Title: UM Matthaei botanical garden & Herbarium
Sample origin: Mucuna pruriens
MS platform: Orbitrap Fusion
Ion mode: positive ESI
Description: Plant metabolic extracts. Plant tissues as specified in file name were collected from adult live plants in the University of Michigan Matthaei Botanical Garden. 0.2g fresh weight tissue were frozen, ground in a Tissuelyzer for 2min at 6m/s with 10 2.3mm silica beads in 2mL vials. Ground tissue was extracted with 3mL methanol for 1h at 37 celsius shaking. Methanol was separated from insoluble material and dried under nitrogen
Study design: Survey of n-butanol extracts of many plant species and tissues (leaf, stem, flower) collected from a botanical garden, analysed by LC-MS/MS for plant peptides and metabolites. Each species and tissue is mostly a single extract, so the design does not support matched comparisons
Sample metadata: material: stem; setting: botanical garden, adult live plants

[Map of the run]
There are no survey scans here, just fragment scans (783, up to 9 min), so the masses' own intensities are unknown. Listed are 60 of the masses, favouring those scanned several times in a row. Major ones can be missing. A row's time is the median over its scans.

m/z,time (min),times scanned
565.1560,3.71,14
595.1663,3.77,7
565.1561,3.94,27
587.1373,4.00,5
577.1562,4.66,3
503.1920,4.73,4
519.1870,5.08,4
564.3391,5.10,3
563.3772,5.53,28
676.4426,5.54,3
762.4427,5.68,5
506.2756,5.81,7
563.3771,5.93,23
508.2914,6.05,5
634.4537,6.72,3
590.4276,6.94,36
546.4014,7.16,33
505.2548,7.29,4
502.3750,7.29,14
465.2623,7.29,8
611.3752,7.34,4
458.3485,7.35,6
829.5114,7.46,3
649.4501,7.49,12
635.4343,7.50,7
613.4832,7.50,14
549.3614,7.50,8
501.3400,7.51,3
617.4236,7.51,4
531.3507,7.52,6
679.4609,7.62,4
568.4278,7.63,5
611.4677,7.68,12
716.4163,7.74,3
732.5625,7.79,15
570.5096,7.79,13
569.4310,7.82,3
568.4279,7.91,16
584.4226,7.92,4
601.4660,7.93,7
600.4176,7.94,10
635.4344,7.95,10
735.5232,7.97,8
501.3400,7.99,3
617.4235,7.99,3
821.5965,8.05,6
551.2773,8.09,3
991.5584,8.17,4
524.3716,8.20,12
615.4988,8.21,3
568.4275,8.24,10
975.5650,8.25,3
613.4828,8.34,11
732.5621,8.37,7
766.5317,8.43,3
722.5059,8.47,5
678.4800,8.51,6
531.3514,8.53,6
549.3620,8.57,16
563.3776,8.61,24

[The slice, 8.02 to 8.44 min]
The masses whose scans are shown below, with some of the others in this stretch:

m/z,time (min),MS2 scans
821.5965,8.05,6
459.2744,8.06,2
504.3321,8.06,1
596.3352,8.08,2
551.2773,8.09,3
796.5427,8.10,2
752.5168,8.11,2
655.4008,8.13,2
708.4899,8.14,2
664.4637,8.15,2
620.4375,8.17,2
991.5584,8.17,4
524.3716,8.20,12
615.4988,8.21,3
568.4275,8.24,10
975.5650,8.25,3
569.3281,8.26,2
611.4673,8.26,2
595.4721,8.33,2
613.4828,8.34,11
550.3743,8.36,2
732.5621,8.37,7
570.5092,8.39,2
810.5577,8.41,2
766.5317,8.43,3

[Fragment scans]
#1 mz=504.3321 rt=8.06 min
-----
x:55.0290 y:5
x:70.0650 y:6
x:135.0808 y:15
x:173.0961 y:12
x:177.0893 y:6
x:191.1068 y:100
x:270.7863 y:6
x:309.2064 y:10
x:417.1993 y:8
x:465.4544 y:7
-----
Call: Ion C29H46NO6+, likely [M+NH4]+ of C29H42O6; structure open. Confidence 0.95.
Fragment ions:
- 309.2064 C18H29O4+ (loss of C11H17NO2)
- 191.1068 C12H15O2+
- 173.0961 C12H13O+
- 135.0808 C9H11O+

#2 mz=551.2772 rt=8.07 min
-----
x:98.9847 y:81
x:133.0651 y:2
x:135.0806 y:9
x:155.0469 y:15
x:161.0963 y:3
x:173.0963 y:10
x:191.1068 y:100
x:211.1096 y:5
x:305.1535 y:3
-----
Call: Ion C29H44O8P+, likely [M+H]+ of C29H43O8P; structure open. Confidence 0.91.
Structure candidates for C29H43O8P [M+H]+, most likely first:
- CCCCOP(=O)(OCCCC)OCC(O)COc1ccc(C(C)(C)c2ccc(OCC3CO3)cc2)cc1 (in silico) (20%)
- other (80%)
Fragment ions:
- 211.1096 C8H20O4P+
- 191.1068 C12H15O2+
- 173.0963 C12H13O+
- 155.0469 C4H12O4P+
- 135.0806 C9H11O+
- 98.9847 H4O4P+

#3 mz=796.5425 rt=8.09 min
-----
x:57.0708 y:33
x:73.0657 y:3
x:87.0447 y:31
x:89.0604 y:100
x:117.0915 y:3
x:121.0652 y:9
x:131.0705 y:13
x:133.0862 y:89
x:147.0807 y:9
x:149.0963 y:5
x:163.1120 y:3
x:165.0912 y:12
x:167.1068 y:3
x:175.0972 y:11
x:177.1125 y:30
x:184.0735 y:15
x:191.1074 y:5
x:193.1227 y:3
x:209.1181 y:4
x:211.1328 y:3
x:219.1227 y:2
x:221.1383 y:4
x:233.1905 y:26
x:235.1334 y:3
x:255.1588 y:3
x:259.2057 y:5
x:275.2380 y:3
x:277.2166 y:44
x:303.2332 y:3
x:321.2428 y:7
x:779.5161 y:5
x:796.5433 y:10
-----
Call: Ion C40H78NO14+, likely [M+NH4]+ of C40H74O14; structure open. Confidence 0.98.
Structure candidates for C40H74O14 [M+NH4]+, most likely first:
- Triton X-100.13, CC(C)(C)CC(C)(C)c1ccc(OCCOCCOCCOCCOCCOCCOCCOCCOCCOCCOCCOCCOCCO)cc1 (48%)
- CCCCCCCCc1ccc(OCCOCCOCCOCCOCCOCCOCCOCCOCCOCCOCCOCCOCCO)cc1 (15%)
- other (37%)
Fragment ions:
- 796.5433 C40H78NO14+ (precursor)
- 779.5161 C40H75O14+ (loss of NH3)
- 321.2428 C20H33O3+
- 277.2166 C18H29O2+
- 259.2057 C18H27O+
- 233.1905 C16H25O+
- 221.1383 C10H21O5+
- 209.1181 C12H17O3+
- 191.1074 C12H15O2+
- 177.1125 C8H17O4+
- 175.0972 C8H15O4+
- 165.0912 C10H13O2+
- 149.0963 C10H13O+
- 147.0807 C10H11O+
- 133.0862 C6H13O3+
- 131.0705 C6H11O3+
- 121.0652 C8H9O+
- 89.0604 C4H9O2+
- 87.0447 C4H7O2+
- 57.0708 C4H9+

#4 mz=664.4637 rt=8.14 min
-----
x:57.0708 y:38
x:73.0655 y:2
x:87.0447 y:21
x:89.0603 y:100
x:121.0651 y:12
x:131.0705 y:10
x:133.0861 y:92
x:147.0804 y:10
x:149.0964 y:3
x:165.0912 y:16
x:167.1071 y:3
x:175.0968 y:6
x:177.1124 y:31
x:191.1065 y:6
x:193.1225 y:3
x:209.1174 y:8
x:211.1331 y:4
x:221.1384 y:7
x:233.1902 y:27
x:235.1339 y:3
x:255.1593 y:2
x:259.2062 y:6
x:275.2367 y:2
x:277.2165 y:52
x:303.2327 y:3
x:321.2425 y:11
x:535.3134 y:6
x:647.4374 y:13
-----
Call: Level 3: related to the [M+NH4]+ ion of Nonoxynol-9, CCCCCCCCCc1ccc(OCCOCCOCCOCCOCCOCCOCCOCCOCCO)cc1, with +CH2O (+30.0106 Da). Ion C34H66NO11+, neutral C34H62O11. The formula is firmer than the structure.
Fragment ions:
- 647.4374 C34H63O11+ (loss of NH3)
- 321.2425 C20H33O3+
- 303.2327 C20H31O2+
- 277.2165 C18H29O2+
- 221.1384 C10H21O5+
- 211.1331 C12H19O3+
- 209.1174 C12H17O3+
- 193.1225 C12H17O2+
- 191.1065 C12H15O2+
- 177.1124 C8H17O4+
- 175.0968 C8H15O4+
- 165.0912 C10H13O2+
- 149.0964 C10H13O+
- 147.0804 C10H11O+
- 133.0861 C6H13O3+
- 131.0705 C6H11O3+
- 121.0651 C8H9O+
- 89.0603 C4H9O2+
- 87.0447 C4H7O2+
- 57.0708 C4H9+

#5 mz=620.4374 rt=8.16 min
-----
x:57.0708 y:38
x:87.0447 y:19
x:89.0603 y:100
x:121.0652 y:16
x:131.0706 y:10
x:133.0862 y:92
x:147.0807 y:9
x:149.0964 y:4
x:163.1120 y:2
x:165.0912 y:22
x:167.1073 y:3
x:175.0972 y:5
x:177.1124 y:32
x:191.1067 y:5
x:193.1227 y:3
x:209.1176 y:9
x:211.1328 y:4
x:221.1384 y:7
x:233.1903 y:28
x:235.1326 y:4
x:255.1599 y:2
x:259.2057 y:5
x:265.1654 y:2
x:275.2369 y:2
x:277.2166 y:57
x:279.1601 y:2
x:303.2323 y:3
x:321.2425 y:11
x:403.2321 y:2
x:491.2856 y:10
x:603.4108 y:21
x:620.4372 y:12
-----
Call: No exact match. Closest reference: Nonoxynol-9, CCCCCCCCCc1ccc(OCCOCCOCCOCCOCCOCCOCCOCCOCCO)cc1 ([M+NH4]+ 634.4525), shifted by -14.0157 (-CH2). So [M+NH4]+ of C32H58O10. Probably one CH2 fewer (demethylated form or lower homolog); the site is not known. The scaffold is a hypothesis.
Fragment ions:
- 620.4372 C32H62NO10+ (precursor)
- 603.4108 C32H59O10+ (loss of NH3)
- 491.2856 C24H43O10+ (loss of C8H19N)
- 321.2425 C20H33O3+
- 277.2166 C18H29O2+
- 259.2057 C18H27O+
- 233.1903 C16H25O+
- 221.1384 C10H21O5+
- 211.1328 C12H19O3+
- 209.1176 C12H17O3+
- 193.1227 C12H17O2+
- 191.1067 C12H15O2+
- 177.1124 C8H17O4+
- 175.0972 C8H15O4+
- 165.0912 C10H13O2+
- 163.1120 C11H15O+
- 149.0964 C10H13O+
- 147.0807 C10H11O+
- 133.0862 C6H13O3+
- 131.0706 C6H11O3+
- 121.0652 C8H9O+
- 89.0603 C4H9O2+
- 87.0447 C4H7O2+
- 57.0708 C4H9+

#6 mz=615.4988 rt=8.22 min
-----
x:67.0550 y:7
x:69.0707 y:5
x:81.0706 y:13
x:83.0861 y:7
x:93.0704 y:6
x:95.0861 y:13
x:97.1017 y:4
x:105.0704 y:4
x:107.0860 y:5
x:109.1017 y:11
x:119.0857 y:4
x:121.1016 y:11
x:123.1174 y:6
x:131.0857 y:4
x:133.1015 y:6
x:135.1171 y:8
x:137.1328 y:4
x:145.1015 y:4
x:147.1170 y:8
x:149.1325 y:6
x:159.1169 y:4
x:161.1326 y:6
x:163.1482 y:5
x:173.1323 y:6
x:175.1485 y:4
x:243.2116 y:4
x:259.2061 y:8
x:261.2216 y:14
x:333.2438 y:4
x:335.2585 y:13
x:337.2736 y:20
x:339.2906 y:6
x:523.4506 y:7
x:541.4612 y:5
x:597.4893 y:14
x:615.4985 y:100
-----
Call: Ion formula probably C39H67O5+.
Fragment ions:
- 615.4985 C39H67O5+ (precursor)
- 597.4893 C39H65O4+ (loss of H2O)
- 541.4612 C36H61O3+ (loss of C3H6O2)
- 523.4506 C36H59O2+ (loss of C3H8O3)
- 339.2906 C21H39O3+
- 337.2736 C21H37O3+
- 335.2585 C21H35O3+
- 333.2438 C21H33O3+
- 261.2216 C18H29O+
- 259.2061 C18H27O+
- 243.2116 C18H27+
- 175.1485 C13H19+
- 173.1323 C13H17+
- 163.1482 C12H19+
- 161.1326 C12H17+
- 159.1169 C12H15+
- 149.1325 C11H17+
- 147.1170 C11H15+
- 145.1015 C11H13+
- 137.1328 C10H17+
- 135.1171 C10H15+
- 133.1015 C10H13+
- 131.0857 C10H11+
- 123.1174 C9H15+
- 121.1016 C9H13+
- 119.0857 C9H11+
- 109.1017 C8H13+
- 107.0860 C8H11+
- 105.0704 C8H9+
- 97.1017 C7H13+
- 95.0861 C7H11+
- 93.0704 C7H9+
- 83.0861 C6H11+
- 81.0706 C6H9+
- 69.0707 C5H9+
- 67.0550 C5H7+

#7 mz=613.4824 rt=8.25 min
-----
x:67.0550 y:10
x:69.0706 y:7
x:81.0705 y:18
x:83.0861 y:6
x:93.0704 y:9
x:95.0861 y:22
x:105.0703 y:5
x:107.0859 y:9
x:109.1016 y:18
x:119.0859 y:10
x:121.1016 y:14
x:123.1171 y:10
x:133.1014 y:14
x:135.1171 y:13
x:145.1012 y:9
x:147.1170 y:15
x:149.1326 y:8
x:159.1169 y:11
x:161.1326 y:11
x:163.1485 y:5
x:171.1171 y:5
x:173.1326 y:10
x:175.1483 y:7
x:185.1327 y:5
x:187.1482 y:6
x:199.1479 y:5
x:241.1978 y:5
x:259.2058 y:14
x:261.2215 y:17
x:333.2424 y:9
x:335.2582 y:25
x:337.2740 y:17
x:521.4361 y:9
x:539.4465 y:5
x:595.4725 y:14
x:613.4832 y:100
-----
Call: Composition C39H65O5+; not identified further. Confidence 1.00.
Fragment ions:
- 613.4832 C39H65O5+ (precursor)
- 595.4725 C39H63O4+ (loss of H2O)
- 539.4465 C36H59O3+ (loss of C3H6O2)
- 521.4361 C36H57O2+ (loss of C3H8O3)
- 337.2740 C21H37O3+
- 335.2582 C21H35O3+
- 333.2424 C21H33O3+
- 261.2215 C18H29O+
- 259.2058 C18H27O+
- 199.1479 C15H19+
- 187.1482 C14H19+
- 185.1327 C14H17+
- 175.1483 C13H19+
- 173.1326 C13H17+
- 171.1171 C13H15+
- 163.1485 C12H19+
- 161.1326 C12H17+
- 159.1169 C12H15+
- 149.1326 C11H17+
- 147.1170 C11H15+
- 145.1012 C11H13+
- 135.1171 C10H15+
- 133.1014 C10H13+
- 123.1171 C9H15+
- 121.1016 C9H13+
- 119.0859 C9H11+
- 109.1016 C8H13+
- 107.0859 C8H11+
- 105.0703 C8H9+
- 95.0861 C7H11+
- 93.0704 C7H9+
- 83.0861 C6H11+
- 81.0705 C6H9+
- 69.0706 C5H9+
- 67.0550 C5H7+

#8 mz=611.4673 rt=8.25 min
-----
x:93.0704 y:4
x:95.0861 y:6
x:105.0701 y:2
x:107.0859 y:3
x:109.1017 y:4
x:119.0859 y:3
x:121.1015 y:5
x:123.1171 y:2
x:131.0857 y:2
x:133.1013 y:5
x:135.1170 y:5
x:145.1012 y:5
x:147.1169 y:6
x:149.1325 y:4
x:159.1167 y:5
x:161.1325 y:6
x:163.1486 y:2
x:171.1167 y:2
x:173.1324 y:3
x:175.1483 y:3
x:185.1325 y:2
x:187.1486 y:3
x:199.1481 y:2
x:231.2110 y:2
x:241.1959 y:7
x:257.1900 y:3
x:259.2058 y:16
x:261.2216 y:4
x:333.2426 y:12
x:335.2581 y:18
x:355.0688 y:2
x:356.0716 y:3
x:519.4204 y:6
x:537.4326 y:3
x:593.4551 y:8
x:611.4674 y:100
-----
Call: Composition C39H63O5+; not identified further. Confidence 0.99.
Fragment ions:
- 611.4674 C39H63O5+ (precursor)
- 593.4551 C39H61O4+ (loss of H2O)
- 537.4326 C36H57O3+ (loss of C3H6O2)
- 519.4204 C36H55O2+ (loss of C3H8O3)
- 335.2581 C21H35O3+
- 333.2426 C21H33O3+
- 261.2216 C18H29O+
- 259.2058 C18H27O+
- 257.1900 C18H25O+
- 241.1959 C18H25+
- 231.2110 C17H27+
- 199.1481 C15H19+
- 187.1486 C14H19+
- 185.1325 C14H17+
- 175.1483 C13H19+
- 173.1324 C13H17+
- 171.1167 C13H15+
- 163.1486 C12H19+
- 161.1325 C12H17+
- 159.1167 C12H15+
- 149.1325 C11H17+
- 147.1169 C11H15+
- 145.1012 C11H13+
- 135.1170 C10H15+
- 133.1013 C10H13+
- 131.0857 C10H11+
- 123.1171 C9H15+
- 121.1015 C9H13+
- 119.0859 C9H11+
- 109.1017 C8H13+
- 107.0859 C8H11+
- 105.0701 C8H9+
- 95.0861 C7H11+
- 93.0704 C7H9+

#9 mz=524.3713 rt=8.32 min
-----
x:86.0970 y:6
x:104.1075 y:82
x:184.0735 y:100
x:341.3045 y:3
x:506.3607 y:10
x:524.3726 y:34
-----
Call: LPC 18:0, C26H54NO7P, [M+H]+; lysophosphatidylcholine by its class-specific fragments. Branching and the place of the chain on the backbone are not determined.
Fragment ions:
- 524.3726 C26H55NO7P+ (precursor)
- 506.3607 C26H53NO6P+ (loss of H2O)
- 184.0735 C5H15NO4P+
- 104.1075 C5H14NO+
- 86.0970 C5H12N+

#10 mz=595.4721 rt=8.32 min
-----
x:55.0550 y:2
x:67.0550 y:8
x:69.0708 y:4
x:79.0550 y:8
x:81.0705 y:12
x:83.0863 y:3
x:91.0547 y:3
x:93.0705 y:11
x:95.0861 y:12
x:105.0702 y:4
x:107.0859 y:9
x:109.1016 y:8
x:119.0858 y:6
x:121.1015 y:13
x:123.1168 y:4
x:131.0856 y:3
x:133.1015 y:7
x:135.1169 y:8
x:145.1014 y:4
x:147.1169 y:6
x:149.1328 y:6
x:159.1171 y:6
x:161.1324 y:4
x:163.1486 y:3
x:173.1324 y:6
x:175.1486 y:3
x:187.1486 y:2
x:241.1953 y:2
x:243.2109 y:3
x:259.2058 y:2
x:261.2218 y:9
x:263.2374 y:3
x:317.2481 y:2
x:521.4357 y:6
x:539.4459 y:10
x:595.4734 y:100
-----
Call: Composition C39H63O4+; not identified further. Confidence 1.00. Likely class: Glycerolipids.
Fragment ions:
- 595.4734 C39H63O4+ (precursor)
- 539.4459 C36H59O3+ (loss of C3H4O)
- 521.4357 C36H57O2+ (loss of C3H6O2)
- 317.2481 C21H33O2+
- 263.2374 C18H31O+
- 261.2218 C18H29O+
- 259.2058 C18H27O+
- 243.2109 C18H27+
- 241.1953 C18H25+
- 187.1486 C14H19+
- 175.1486 C13H19+
- 173.1324 C13H17+
- 163.1486 C12H19+
- 161.1324 C12H17+
- 159.1171 C12H15+
- 149.1328 C11H17+
- 147.1169 C11H15+
- 145.1014 C11H13+
- 135.1169 C10H15+
- 133.1015 C10H13+
- 131.0856 C10H11+
- 123.1168 C9H15+
- 121.1015 C9H13+
- 119.0858 C9H11+
- 109.1016 C8H13+
- 107.0859 C8H11+
- 105.0702 C8H9+
- 95.0861 C7H11+
- 93.0705 C7H9+
- 91.0547 C7H7+
- 83.0863 C6H11+
- 81.0705 C6H9+
- 79.0550 C6H7+
- 69.0708 C5H9+
- 67.0550 C5H7+
- 55.0550 C4H7+

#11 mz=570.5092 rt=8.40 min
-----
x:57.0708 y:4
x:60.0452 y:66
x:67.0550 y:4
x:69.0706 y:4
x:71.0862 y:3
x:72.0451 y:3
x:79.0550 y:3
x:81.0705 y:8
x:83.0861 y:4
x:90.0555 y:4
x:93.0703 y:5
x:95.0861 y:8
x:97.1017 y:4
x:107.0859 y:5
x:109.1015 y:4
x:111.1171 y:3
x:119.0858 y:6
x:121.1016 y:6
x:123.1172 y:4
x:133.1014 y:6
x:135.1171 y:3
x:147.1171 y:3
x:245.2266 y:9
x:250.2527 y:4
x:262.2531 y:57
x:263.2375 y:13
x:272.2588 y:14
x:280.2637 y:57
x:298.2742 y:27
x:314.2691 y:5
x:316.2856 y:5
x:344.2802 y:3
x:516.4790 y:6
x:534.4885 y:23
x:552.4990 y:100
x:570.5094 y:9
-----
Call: Composition C34H68NO5+; not identified further. Confidence 1.00.
Fragment ions:
- 570.5094 C34H68NO5+ (precursor)
- 552.4990 C34H66NO4+ (loss of H2O)
- 534.4885 C34H64NO3+ (loss of 2 H2O)
- 516.4790 C34H62NO2+ (loss of 3 H2O)
- 316.2856 C18H38NO3+
- 314.2691 C18H36NO3+
- 298.2742 C18H36NO2+
- 280.2637 C18H34NO+
- 272.2588 C16H34NO2+
- 263.2375 C18H31O+
- 262.2531 C18H32N+
- 250.2527 C17H32N+
- 245.2266 C18H29+
- 133.1014 C10H13+
- 121.1016 C9H13+
- 119.0858 C9H11+
- 109.1015 C8H13+
- 107.0859 C8H11+
- 97.1017 C7H13+
- 95.0861 C7H11+
- 93.0703 C7H9+
- 83.0861 C6H11+
- 81.0705 C6H9+
- 69.0706 C5H9+
- 67.0550 C5H7+
- 60.0452 C2H6NO+

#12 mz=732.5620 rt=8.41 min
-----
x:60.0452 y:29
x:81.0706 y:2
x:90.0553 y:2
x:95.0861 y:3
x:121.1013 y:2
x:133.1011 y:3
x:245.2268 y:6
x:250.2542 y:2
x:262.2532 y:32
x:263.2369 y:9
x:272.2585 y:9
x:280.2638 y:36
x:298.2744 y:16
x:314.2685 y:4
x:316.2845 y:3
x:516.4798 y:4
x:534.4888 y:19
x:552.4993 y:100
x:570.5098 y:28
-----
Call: Ion C40H78NO10+, likely [M+H]+ of C40H77NO10; structure open. Confidence 0.99.
Fragment ions:
- 570.5098 C34H68NO5+ (loss of C6H10O5)
- 552.4993 C34H66NO4+ (loss of C6H12O6)
- 534.4888 C34H64NO3+ (loss of C6H14O7)
- 314.2685 C18H36NO3+
- 298.2744 C18H36NO2+
- 280.2638 C18H34NO+
- 272.2585 C16H34NO2+
- 263.2369 C18H31O+
- 262.2532 C18H32N+
- 245.2268 C18H29+
- 60.0452 C2H6NO+

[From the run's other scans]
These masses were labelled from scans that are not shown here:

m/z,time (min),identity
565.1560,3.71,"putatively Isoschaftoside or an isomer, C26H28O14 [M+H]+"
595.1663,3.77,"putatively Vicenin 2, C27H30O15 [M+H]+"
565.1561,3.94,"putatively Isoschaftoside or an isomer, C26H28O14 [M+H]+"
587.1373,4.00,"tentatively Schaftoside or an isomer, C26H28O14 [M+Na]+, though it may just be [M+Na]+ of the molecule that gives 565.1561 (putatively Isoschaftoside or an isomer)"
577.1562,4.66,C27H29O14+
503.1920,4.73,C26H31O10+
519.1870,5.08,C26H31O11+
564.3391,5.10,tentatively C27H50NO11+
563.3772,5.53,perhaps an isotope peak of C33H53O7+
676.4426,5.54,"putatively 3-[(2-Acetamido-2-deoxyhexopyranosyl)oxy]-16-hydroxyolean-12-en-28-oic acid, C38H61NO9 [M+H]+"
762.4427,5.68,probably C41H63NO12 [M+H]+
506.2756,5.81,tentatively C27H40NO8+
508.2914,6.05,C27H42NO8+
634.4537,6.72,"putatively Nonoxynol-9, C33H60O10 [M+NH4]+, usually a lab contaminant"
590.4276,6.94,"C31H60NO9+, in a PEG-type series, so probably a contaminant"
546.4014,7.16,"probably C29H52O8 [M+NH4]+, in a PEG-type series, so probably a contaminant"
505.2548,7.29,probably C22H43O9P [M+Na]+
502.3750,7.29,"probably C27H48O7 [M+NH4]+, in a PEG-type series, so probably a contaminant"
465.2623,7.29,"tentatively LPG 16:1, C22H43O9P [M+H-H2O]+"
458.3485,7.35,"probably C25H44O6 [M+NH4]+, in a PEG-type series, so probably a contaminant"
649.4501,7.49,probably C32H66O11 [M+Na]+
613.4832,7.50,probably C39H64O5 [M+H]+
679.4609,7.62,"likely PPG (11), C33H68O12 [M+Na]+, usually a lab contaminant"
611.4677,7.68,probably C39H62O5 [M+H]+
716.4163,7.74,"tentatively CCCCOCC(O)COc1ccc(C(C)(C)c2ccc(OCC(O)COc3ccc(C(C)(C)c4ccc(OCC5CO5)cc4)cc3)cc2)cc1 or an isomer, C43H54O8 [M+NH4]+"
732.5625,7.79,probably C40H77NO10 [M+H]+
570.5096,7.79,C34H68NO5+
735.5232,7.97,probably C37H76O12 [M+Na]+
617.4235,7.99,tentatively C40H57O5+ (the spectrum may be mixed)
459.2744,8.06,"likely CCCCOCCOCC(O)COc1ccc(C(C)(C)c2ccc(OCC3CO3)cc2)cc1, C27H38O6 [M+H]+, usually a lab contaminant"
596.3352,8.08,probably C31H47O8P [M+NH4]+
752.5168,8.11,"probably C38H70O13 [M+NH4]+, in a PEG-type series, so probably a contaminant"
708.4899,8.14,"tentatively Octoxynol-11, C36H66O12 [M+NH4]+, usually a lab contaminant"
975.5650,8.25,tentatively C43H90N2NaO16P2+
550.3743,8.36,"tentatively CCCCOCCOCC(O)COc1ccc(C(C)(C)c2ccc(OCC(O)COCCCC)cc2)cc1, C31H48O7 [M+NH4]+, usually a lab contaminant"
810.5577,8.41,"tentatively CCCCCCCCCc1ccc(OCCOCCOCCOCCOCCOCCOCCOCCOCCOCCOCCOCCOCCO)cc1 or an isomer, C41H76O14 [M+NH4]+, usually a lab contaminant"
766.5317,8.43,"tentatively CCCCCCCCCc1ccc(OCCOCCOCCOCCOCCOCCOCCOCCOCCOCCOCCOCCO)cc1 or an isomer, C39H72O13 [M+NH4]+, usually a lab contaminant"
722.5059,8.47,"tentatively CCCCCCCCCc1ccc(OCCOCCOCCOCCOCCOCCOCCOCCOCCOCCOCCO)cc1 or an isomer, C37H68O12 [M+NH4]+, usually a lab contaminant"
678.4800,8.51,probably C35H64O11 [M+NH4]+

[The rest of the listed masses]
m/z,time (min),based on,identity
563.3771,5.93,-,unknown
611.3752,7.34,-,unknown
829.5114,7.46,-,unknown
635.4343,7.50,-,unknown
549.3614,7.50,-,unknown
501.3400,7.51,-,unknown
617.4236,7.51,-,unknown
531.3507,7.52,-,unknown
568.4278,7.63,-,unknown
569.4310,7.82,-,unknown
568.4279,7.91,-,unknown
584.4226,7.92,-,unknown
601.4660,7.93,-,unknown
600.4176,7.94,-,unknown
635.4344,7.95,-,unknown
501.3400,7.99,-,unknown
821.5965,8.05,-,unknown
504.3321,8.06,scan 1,probably C29H42O6 [M+NH4]+
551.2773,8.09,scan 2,probably C29H43O8P [M+H]+
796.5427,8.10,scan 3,"probably C40H74O14 [M+NH4]+, in a PEG-type series, so probably a contaminant"
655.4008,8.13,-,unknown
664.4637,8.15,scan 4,"probably C34H62O11 [M+NH4]+, in a PEG-type series, so probably a contaminant"
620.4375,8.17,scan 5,"probably C32H58O10 [M+NH4]+, in a PEG-type series, so probably a contaminant"
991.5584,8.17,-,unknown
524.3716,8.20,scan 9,"LPC 18:0, C26H54NO7P [M+H]+"
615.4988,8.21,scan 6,tentatively C39H67O5+
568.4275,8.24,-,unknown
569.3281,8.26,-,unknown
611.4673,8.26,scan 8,C39H63O5+
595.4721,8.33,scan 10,C39H63O4+
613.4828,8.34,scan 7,C39H65O5+
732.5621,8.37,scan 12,probably C40H77NO10 [M+H]+
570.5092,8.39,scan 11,C34H68NO5+
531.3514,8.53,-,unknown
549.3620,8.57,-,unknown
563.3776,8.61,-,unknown